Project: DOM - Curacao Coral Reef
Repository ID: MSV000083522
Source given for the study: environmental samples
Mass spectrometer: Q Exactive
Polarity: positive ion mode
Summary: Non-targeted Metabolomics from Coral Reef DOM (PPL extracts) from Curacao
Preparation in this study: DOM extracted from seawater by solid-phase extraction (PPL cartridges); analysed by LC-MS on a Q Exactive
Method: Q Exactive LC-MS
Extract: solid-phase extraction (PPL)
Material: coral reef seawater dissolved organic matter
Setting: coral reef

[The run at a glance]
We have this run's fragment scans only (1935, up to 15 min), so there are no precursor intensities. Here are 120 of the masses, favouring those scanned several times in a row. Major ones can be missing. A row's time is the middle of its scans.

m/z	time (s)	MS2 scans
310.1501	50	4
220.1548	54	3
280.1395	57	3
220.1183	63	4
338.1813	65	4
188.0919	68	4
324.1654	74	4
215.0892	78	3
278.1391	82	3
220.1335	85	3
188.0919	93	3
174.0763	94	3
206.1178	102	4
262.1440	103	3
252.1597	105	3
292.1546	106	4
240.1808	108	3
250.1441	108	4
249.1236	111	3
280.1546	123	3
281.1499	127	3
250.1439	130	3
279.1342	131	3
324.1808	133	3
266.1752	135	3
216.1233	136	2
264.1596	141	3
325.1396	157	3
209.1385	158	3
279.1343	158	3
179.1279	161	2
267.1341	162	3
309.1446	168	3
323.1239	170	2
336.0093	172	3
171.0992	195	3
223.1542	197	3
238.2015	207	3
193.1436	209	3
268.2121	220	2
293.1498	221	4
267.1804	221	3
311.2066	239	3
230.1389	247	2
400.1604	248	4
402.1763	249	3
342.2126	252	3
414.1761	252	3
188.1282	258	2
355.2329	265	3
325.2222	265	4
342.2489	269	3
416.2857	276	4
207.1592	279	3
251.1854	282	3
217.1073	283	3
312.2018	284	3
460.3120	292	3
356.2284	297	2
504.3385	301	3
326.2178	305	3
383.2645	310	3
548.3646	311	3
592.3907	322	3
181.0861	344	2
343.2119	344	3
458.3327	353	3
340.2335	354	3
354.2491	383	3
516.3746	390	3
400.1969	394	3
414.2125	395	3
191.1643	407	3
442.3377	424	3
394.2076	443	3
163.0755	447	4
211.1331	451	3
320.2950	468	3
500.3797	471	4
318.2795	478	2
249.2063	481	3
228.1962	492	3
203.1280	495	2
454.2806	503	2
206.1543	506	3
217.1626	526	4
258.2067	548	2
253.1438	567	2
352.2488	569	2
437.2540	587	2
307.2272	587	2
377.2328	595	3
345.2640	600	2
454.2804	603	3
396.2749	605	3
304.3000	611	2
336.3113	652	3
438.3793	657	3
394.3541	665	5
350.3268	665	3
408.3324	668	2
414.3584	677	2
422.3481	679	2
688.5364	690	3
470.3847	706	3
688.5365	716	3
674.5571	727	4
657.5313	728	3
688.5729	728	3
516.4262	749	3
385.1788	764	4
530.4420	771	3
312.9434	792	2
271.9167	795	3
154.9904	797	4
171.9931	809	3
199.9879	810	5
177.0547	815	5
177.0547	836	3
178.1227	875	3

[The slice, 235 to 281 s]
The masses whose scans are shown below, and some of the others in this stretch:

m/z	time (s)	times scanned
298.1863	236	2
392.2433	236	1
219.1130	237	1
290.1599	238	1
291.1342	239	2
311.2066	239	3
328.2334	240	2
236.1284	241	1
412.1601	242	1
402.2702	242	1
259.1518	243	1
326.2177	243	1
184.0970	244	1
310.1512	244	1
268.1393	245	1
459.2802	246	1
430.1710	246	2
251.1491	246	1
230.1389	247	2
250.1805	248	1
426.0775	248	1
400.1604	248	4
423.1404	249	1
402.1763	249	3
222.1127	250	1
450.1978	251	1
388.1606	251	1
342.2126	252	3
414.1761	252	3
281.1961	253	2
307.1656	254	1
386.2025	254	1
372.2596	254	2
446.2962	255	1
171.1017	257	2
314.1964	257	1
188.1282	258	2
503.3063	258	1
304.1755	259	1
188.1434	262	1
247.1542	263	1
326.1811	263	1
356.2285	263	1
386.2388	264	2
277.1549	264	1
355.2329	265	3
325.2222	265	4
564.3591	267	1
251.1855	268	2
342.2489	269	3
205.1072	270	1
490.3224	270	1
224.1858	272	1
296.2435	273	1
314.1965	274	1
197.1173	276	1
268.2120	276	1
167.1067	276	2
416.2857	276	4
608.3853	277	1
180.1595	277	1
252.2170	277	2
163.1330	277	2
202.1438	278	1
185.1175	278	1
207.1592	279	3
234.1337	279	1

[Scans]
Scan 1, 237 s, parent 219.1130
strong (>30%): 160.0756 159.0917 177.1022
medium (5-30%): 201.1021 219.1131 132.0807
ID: Ion C12H15N2O2+, likely [M+H]+ of C12H14N2O2; structure open. Confidence 1.00. Likely class: Indoles and derivatives.
Assigned peaks: 219.1131 precursor; 201.1021 C12H13N2O+ loss of H2O; 177.1022 C10H13N2O+ loss of C2H2O; 160.0756 C10H10NO+ loss of C2H5NO; 159.0917 C10H11N2+ loss of C2H4O2; 132.0807 C9H10N+ loss of C3H5NO2
Structure candidates for C12H14N2O2 [M+H]+, most likely first: N-Acetylserotonin, CC(=O)NCCc1c[nH]c2ccc(O)cc12 0.11; 3a-acetoxyl-1,2,3,3a,8,8a-hexahydropyrrolo-[2,3-b]indol, CC(=O)OC12CCNC1Nc1ccccc12 0.03; not listed 0.86

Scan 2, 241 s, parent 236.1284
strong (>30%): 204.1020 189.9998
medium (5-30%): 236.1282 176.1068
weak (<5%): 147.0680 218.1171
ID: Ion C13H18NO3+, likely [M+H]+ of C13H17NO3; structure open. Confidence 0.86.
Assigned peaks: 236.1282 precursor; 204.1020 C12H14NO2+ loss of CH4O; 176.1068 C11H14NO+ loss of C2H4O2

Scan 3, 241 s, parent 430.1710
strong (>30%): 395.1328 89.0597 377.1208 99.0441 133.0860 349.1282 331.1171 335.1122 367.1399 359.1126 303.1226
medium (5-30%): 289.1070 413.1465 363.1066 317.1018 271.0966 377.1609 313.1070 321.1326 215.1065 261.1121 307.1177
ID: Ion C19H28NO10+, likely [M+NH4]+ of C19H24O10; structure open. Confidence 0.94.
Assigned peaks: 395.1328 C19H23O9+ loss of H2O + NH3; 367.1399 C18H23O8+ loss of CH5NO2; 363.1066 C18H19O8+; 359.1126 C19H19O7+; 349.1282 C18H21O7+; 335.1122 C17H19O7+; 331.1171 C18H19O6+; 321.1326 C17H21O6+; 317.1018 C17H17O6+; 313.1070 C18H17O5+; 307.1177 C16H19O6+; 303.1226 C17H19O5+; 289.1070 C16H17O5+; 271.0966 C16H15O4+; 261.1121 C15H17O4+; 215.1065 C14H15O2+; 133.0860 C6H13O3+; 99.0441 C5H7O2+; 89.0597 C4H9O2+

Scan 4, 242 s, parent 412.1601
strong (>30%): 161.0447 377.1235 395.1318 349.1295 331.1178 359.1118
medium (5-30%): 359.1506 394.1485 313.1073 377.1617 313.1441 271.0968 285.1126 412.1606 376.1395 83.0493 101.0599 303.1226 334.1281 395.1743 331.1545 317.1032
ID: Ion C19H26NO9+, likely [M+NH4]+ of C19H22O9; structure open. Confidence 0.86.
Assigned peaks: 412.1606 precursor; 377.1235 C19H21O8+ loss of H2O + NH3; 376.1395 C19H22NO7+ loss of 2 H2O; 359.1118 C19H19O7+ loss of 2 H2O + NH3; 334.1281 C17H20NO6+ loss of C2H6O3; 331.1178 C18H19O6+; 313.1073 C18H17O5+; 303.1226 C17H19O5+; 285.1126 C17H17O4+; 271.0968 C16H15O4+; 161.0447 C6H9O5+; 101.0599 C5H9O2+; 83.0493 C5H7O+

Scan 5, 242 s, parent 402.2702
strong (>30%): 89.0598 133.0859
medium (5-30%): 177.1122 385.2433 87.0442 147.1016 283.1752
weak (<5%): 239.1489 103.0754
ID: Ion C17H40NO9+, likely [M+NH4]+ of C17H36O9; structure open. Confidence 0.98. Likely class: Organooxygen compounds.
Assigned peaks: 385.2433 C17H37O9+ loss of NH3; 283.1752 C12H27O7+; 239.1489 C10H23O6+; 177.1122 C8H17O4+; 147.1016 C7H15O3+; 133.0859 C6H13O3+; 89.0598 C4H9O2+; 87.0442 C4H7O2+

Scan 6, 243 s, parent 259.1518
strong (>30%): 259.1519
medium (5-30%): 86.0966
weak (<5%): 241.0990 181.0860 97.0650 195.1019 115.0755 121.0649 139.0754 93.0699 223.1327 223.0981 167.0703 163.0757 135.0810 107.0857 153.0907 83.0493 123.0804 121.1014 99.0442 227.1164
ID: Small ions: 121.1014 C9H13+, 107.0857 C8H11+, 93.0699 C7H9+, 86.0966 C5H12N+. Often a marker: 86.0966 (leucine or isoleucine immonium); isomers are possible.

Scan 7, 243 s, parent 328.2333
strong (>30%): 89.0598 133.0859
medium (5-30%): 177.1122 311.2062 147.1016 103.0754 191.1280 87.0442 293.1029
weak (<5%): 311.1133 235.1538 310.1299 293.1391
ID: Ion C14H34NO7+, likely [M+NH4]+ of C14H30O7; structure open. Confidence 0.98.
Assigned peaks: 311.2062 C14H31O7+ loss of NH3; 235.1538 C11H23O5+; 177.1122 C8H17O4+; 147.1016 C7H15O3+; 133.0859 C6H13O3+; 103.0754 C5H11O2+; 89.0598 C4H9O2+; 87.0442 C4H7O2+
Structure candidates for C14H30O7 [M+NH4]+, most likely first: OCCCOCCOCCOCCOCCOCCCO 0.10; OCCCOCCCOCCOCCOCCOCCO (in silico) 0.05; CC(O)COC(C)COCCOCCOCCOCCO (in silico) 0.04; not listed 0.81

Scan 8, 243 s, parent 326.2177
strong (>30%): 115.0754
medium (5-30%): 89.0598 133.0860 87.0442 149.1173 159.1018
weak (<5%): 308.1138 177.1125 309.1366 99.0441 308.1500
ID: Ion C14H32NO7+, likely [M+NH4]+ of C14H28O7; structure open. Confidence 0.91.
Assigned peaks: 159.1018 C8H15O3+; 149.1173 C7H17O3+; 133.0860 C6H13O3+; 115.0754 C6H11O2+; 89.0598 C4H9O2+; 87.0442 C4H7O2+

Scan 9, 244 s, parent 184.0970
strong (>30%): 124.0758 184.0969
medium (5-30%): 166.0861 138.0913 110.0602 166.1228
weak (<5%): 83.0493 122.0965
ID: Composition C9H14NO3+; not identified further. Confidence 1.00.
Assigned peaks: 184.0969 precursor; 166.0861 C9H12NO2+ loss of H2O; 138.0913 C8H12NO+ loss of CH2O2; 124.0758 C7H10NO+ loss of C2H4O2; 110.0602 C6H8NO+ loss of C3H6O2

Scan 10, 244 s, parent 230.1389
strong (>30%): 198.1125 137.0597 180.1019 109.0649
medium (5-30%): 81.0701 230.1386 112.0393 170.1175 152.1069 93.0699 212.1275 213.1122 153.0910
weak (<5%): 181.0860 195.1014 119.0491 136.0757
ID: Ion C11H20NO4+, likely [M+H]+ of C11H19NO4; structure open. Confidence 0.86.
Assigned peaks: 230.1386 precursor; 213.1122 C11H17O4+ loss of NH3; 212.1275 C11H18NO3+ loss of H2O; 198.1125 C10H16NO3+ loss of CH4O; 181.0860 C10H13O3+; 180.1019 C10H14NO2+; 170.1175 C9H16NO2+ loss of C2H4O2; 153.0910 C9H13O2+ loss of C2H7NO2; 152.1069 C9H14NO+ loss of C2H6O3; 137.0597 C8H9O2+; 112.0393 C5H6NO2+; 109.0649 C7H9O+; 93.0699 C7H9+; 81.0701 C6H9+

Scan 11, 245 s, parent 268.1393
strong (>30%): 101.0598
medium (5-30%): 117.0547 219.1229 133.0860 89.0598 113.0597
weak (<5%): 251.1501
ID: Ion C10H22NO7+, likely [M+NH4]+ of C10H18O7; structure open. Confidence 0.93.
Assigned peaks: 133.0860 C6H13O3+; 117.0547 C5H9O3+; 113.0597 C6H9O2+; 101.0598 C5H9O2+; 89.0598 C4H9O2+

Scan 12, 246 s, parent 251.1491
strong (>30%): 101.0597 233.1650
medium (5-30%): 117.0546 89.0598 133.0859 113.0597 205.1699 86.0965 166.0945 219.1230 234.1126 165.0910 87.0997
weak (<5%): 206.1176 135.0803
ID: Ion C11H23O6+, likely [M+H]+ of C11H22O6; structure open. Confidence 0.90.
Assigned peaks: 219.1230 C10H19O5+ loss of CH4O; 165.0910 C10H13O2+; 133.0859 C6H13O3+; 117.0546 C5H9O3+; 113.0597 C6H9O2+; 101.0597 C5H9O2+; 89.0598 C4H9O2+

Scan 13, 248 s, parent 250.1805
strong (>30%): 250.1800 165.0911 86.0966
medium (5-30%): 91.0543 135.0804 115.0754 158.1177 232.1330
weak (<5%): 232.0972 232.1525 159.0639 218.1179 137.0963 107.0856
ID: Composition C15H24NO2+; not identified further. Confidence 1.00.
Assigned peaks: 250.1800 precursor; 165.0911 C10H13O2+ loss of C5H11N; 158.1177 C8H16NO2+ loss of C7H8; 135.0804 C9H11O+; 115.0754 C6H11O2+; 91.0543 C7H7+; 86.0966 C5H12N+

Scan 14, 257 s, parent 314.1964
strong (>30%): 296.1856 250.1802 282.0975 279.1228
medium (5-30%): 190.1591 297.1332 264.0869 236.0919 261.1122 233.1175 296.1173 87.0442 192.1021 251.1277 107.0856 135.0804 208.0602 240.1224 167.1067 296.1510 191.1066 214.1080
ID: Ion C16H28NO5+, likely [M+H]+ of C16H27NO5; structure open. Confidence 0.74.
Assigned peaks: 296.1856 C16H26NO4+ loss of H2O; 251.1277 C14H19O4+; 250.1802 C15H24NO2+ loss of CH2O2 + H2O; 240.1224 C12H18NO4+ loss of C4H10O; 233.1175 C14H17O3+; 214.1080 C10H16NO4+; 190.1591 C13H20N+; 167.1067 C10H15O2+; 135.0804 C9H11O+; 107.0856 C8H11+; 87.0442 C4H7O2+

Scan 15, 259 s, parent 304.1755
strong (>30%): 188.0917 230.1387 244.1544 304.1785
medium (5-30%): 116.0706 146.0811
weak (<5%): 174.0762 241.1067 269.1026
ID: Ion C14H26NO6+, likely [M+H]+ of C14H25NO6; structure open. Confidence 0.80. Likely class: Carboxylic acids and derivatives.
Assigned peaks: 304.1785 precursor; 244.1544 C12H22NO4+ loss of C2H4O2; 230.1387 C11H20NO4+ loss of C3H6O2; 188.0917 C8H14NO4+; 146.0811 C6H12NO3+; 116.0706 C5H10NO2+

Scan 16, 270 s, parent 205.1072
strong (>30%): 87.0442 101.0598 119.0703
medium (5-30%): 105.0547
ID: Ion C9H17O5+, likely [M+H]+ of C9H16O5; structure open. Confidence 0.99.
Assigned peaks: 119.0703 C5H11O3+ loss of C4H6O2; 105.0547 C4H9O3+; 101.0598 C5H9O2+; 87.0442 C4H7O2+

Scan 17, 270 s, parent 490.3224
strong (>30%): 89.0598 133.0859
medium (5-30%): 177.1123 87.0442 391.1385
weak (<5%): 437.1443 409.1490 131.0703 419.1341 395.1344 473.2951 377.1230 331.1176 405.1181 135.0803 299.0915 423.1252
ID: Ion C21H48NO11+, likely [M+NH4]+ of C21H44O11; structure open. Confidence 0.94.
Assigned peaks: 473.2951 C21H45O11+ loss of NH3; 177.1123 C8H17O4+; 133.0859 C6H13O3+; 131.0703 C6H11O3+; 89.0598 C4H9O2+; 87.0442 C4H7O2+

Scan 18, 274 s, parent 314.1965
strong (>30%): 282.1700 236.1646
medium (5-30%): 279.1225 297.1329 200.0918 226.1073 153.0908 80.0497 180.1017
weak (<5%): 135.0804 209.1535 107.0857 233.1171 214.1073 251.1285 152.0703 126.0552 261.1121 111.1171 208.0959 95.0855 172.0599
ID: Ion C16H28NO5+, likely [M+H]+ of C16H27NO5; structure open. Confidence 0.86.
Assigned peaks: 282.1700 C15H24NO4+ loss of CH4O; 236.1646 C14H22NO2+ loss of C2H6O3; 233.1171 C14H17O3+; 226.1073 C11H16NO4+ loss of C5H12O; 209.1535 C13H21O2+; 200.0918 C9H14NO4+; 180.1017 C10H14NO2+; 153.0908 C9H13O2+; 135.0804 C9H11O+; 107.0857 C8H11+; 80.0497 C5H6N+

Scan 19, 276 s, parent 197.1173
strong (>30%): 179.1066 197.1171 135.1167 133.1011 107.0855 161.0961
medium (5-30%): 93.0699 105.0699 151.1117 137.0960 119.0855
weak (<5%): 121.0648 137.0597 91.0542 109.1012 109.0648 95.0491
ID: Loliolide, C11H16O3, [M+H]+, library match (level 2). SMILES CC1(C)CC(O)CC2(C)OC(=O)C=C12.
Assigned peaks: 197.1171 precursor; 179.1066 C11H15O2+ loss of H2O; 161.0961 C11H13O+ loss of 2 H2O; 151.1117 C10H15O+ loss of CH2O2; 137.0960 C9H13O+ loss of C2H4O2; 137.0597 C8H9O2+ loss of C3H8O; 135.1167 C10H15+ loss of CH2O3; 133.1011 C10H13+ loss of CH2O2 + H2O; 121.0648 C8H9O+ loss of C3H8O2; 119.0855 C9H11+ loss of C2H6O3; 109.1012 C8H13+ loss of C3H4O3; 109.0648 C7H9O+ loss of C4H8O2; 107.0855 C8H11+ loss of C3H6O3; 105.0699 C8H9+ loss of C3H8O3; 95.0491 C6H7O+; 93.0699 C7H9+; 91.0542 C7H7+

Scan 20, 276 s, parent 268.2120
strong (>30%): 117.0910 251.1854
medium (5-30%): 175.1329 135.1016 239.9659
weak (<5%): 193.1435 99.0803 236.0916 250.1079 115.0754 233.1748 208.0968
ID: Ion C12H30NO5+, likely [M+NH4]+ of C12H26O5; structure open. Confidence 0.98.
Assigned peaks: 251.1854 C12H27O5+ loss of NH3; 193.1435 C9H21O4+ loss of C3H9NO; 175.1329 C9H19O3+; 135.1016 C6H15O3+; 117.0910 C6H13O2+; 99.0803 C6H11O+
Structure candidates for C12H26O5 [M+NH4]+, most likely first: 3-[3-[3-(3-hydroxypropoxy)propoxy]propoxy]propan-1-ol, OCCCOCCCOCCCOCCCO 0.22; CC(O)COCC(C)OC(C)COCC(C)O 0.10; CC(O)COC(C)COCC(C)OCC(C)O 0.03; not listed 0.65

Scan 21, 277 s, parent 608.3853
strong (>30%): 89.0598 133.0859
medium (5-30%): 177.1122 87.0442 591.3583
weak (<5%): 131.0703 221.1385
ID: C26H54O14, [M+NH4]+: HO-PEG13-OH or an isomer (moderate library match). OCCOCCOCCOCCOCCOCCOCCOCCOCCOCCOCCOCCOCCO.
Assigned peaks: 221.1385 C10H21O5+; 177.1122 C8H17O4+; 133.0859 C6H13O3+; 89.0598 C4H9O2+; 87.0442 C4H7O2+

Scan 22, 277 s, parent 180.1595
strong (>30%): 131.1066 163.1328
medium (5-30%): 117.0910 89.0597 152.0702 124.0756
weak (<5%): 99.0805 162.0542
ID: Ion C8H22NO3+, likely [M+NH4]+ of C8H18O3; structure open. Confidence 0.92.
Assigned peaks: 163.1328 C8H19O3+ loss of NH3; 131.1066 C7H15O2+; 117.0910 C6H13O2+; 89.0597 C4H9O2+

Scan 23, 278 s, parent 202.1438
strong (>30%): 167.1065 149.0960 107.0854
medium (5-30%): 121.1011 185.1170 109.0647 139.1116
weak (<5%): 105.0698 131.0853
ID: Ion C10H20NO3+, likely [M+NH4]+ of C10H16O3; structure open. Confidence 0.99. Likely class: Lactones.
Assigned peaks: 185.1170 C10H17O3+ loss of NH3; 167.1065 C10H15O2+ loss of H2O + NH3; 149.0960 C10H13O+ loss of 2 H2O + NH3; 139.1116 C9H15O+ loss of CH5NO2; 121.1011 C9H13+; 109.0647 C7H9O+; 107.0854 C8H11+
Structure candidates for C10H16O3 [M+NH4]+, most likely first: CC(=O)CCCCC1CCC(=O)O1 (in silico) 0.17; CC(=O)CCC1CC(=O)OC1(C)C 0.03; 6,6-dimethyl-5-(2-oxopropyl)oxan-2-one, CC(=O)CC1CCC(=O)OC1(C)C 0.03; not listed 0.77

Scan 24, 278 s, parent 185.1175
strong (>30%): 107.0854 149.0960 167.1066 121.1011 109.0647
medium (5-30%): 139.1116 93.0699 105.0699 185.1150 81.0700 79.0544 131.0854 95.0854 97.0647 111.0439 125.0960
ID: Comes out with scan 23, and the two masses fit one molecule, C10H16O3, as [M+NH4]+ there and [M+H]+ here. The ion is then C10H17O3+.
Assigned peaks: 167.1066 C10H15O2+ loss of H2O; 149.0960 C10H13O+ loss of 2 H2O; 139.1116 C9H15O+ loss of CH2O2; 131.0854 C10H11+ loss of 3 H2O; 125.0960 C8H13O+ loss of C2H4O2; 121.1011 C9H13+ loss of CH2O2 + H2O; 111.0439 C6H7O2+ loss of C4H10O; 109.0647 C7H9O+ loss of C3H8O2; 107.0854 C8H11+ loss of C2H6O3; 105.0699 C8H9+; 97.0647 C6H9O+ loss of C4H8O2; 95.0854 C7H11+ loss of C3H6O3; 93.0699 C7H9+ loss of C3H8O3; 81.0700 C6H9+; 79.0544 C6H7+

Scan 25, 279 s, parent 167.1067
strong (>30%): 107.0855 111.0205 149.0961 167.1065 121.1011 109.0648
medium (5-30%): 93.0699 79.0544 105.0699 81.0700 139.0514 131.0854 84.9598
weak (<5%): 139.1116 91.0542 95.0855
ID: Elutes with scan 23, and together they fit one molecule, C10H16O3, as [M+NH4]+ there and [M+H-H2O]+ here. That would make the ion C10H15O2+.
Assigned peaks: 167.1065 precursor; 149.0961 C10H13O+ loss of H2O; 139.1116 C9H15O+ loss of CO; 131.0854 C10H11+ loss of 2 H2O; 121.1011 C9H13+ loss of CH2O2; 109.0648 C7H9O+ loss of C3H6O; 107.0855 C8H11+ loss of C2H4O2; 105.0699 C8H9+ loss of C2H6O2; 93.0699 C7H9+ loss of C3H6O2; 81.0700 C6H9+ loss of C4H6O2; 79.0544 C6H7+ loss of C4H8O2

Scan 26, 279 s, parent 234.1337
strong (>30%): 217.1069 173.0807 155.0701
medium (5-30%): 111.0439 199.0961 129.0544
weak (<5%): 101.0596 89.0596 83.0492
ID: Composition C10H20NO5+; not identified further. Confidence 1.00.
Assigned peaks: 217.1069 C10H17O5+ loss of NH3; 199.0961 C10H15O4+ loss of H2O + NH3; 173.0807 C8H13O4+ loss of C2H7NO; 155.0701 C8H11O3+; 129.0544 C6H9O3+; 111.0439 C6H7O2+; 101.0596 C5H9O2+; 89.0596 C4H9O2+

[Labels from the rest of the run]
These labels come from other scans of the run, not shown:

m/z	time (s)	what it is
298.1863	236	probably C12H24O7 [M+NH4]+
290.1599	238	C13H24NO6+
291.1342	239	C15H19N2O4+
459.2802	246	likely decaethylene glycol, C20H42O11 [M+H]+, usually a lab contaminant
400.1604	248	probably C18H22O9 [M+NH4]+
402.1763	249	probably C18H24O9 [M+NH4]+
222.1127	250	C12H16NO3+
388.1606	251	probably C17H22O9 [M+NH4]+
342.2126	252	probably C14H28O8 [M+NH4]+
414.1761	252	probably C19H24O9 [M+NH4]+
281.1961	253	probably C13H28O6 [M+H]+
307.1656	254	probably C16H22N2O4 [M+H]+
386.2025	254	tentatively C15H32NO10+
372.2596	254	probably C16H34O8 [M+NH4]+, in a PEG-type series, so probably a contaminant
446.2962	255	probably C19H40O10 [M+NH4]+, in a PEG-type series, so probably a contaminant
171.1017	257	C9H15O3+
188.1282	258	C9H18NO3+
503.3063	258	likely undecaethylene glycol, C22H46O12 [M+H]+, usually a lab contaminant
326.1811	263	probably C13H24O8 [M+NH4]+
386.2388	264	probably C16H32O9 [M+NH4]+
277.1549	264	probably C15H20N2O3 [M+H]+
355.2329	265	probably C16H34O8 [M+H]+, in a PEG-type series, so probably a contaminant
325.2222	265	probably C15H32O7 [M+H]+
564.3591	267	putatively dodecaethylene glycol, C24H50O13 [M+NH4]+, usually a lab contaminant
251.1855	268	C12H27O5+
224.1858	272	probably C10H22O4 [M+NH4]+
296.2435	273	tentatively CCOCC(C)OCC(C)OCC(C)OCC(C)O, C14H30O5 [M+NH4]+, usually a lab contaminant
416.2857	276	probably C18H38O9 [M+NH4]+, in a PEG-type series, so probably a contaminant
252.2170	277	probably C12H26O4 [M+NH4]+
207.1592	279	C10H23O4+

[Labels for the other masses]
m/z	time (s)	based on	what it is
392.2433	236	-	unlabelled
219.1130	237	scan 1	probably C12H14N2O2 [M+H]+
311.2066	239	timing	probably [M+H]+ of the molecule that gives 328.2334 (C14H30O7), in a PEG-type series, so probably a contaminant
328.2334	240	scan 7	probably C14H30O7 [M+NH4]+, in a PEG-type series, so probably a contaminant
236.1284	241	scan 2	probably C13H17NO3 [M+H]+
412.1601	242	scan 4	probably C19H22O9 [M+NH4]+
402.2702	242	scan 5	probably C17H36O9 [M+NH4]+, in a PEG-type series, so probably a contaminant
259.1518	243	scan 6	unlabelled
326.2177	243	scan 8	probably C14H28O7 [M+NH4]+
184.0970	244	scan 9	C9H14NO3+
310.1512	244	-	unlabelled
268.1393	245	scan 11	probably C10H18O7 [M+NH4]+
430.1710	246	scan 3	probably C19H24O10 [M+NH4]+
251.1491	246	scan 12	probably C11H22O6 [M+H]+
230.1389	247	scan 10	probably C11H19NO4 [M+H]+
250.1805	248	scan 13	C15H24NO2+
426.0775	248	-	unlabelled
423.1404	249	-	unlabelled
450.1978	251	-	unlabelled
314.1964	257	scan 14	probably C16H27NO5 [M+H]+
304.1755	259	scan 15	probably C14H25NO6 [M+H]+
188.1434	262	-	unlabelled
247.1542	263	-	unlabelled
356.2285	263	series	likely a PEG-type polymer or detergent, one of a series 44.026 Da apart in neutral mass
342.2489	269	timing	probably [M+NH4]+ of the molecule that gives 325.2222 (C15H32O7)
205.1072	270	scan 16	probably C9H16O5 [M+H]+
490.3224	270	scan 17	probably C21H44O11 [M+NH4]+, in a PEG-type series, so probably a contaminant
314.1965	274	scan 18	probably C16H27NO5 [M+H]+
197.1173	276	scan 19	putatively Loliolide, C11H16O3 [M+H]+
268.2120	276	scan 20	probably C12H26O5 [M+NH4]+
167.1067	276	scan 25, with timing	probably [M+H-H2O]+ of the molecule that gives 185.1175 (C10H16O3)
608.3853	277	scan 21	tentatively HO-PEG13-OH or an isomer, C26H54O14 [M+NH4]+, usually a lab contaminant
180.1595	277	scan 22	probably C8H18O3 [M+NH4]+
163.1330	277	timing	probably [M+H]+ of the molecule that gives 180.1595 (C8H18O3)
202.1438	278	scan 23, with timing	probably [M+NH4]+ of the molecule that gives 185.1175 (C10H16O3)
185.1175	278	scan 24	probably C10H16O3 [M+H]+
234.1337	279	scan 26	C10H20NO5+

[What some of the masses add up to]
- At 240 s, 2 masses probably come from one molecule, C14H30O7, in a PEG-type series, so probably a contaminant: 328.2334 [M+NH4]+ and 311.2066 [M+H]+.
- At 265 s, 2 masses probably come from one molecule, C15H32O7: 325.2222 [M+H]+ and 342.2489 [M+NH4]+.
- At 277 s, 2 masses probably come from one molecule, C8H18O3: 180.1595 [M+NH4]+ and 163.1330 [M+H]+.
- At 278 s, 3 masses probably come from one molecule, C10H16O3: 185.1175 [M+H]+, 202.1438 [M+NH4]+ and 167.1067 [M+H-H2O]+.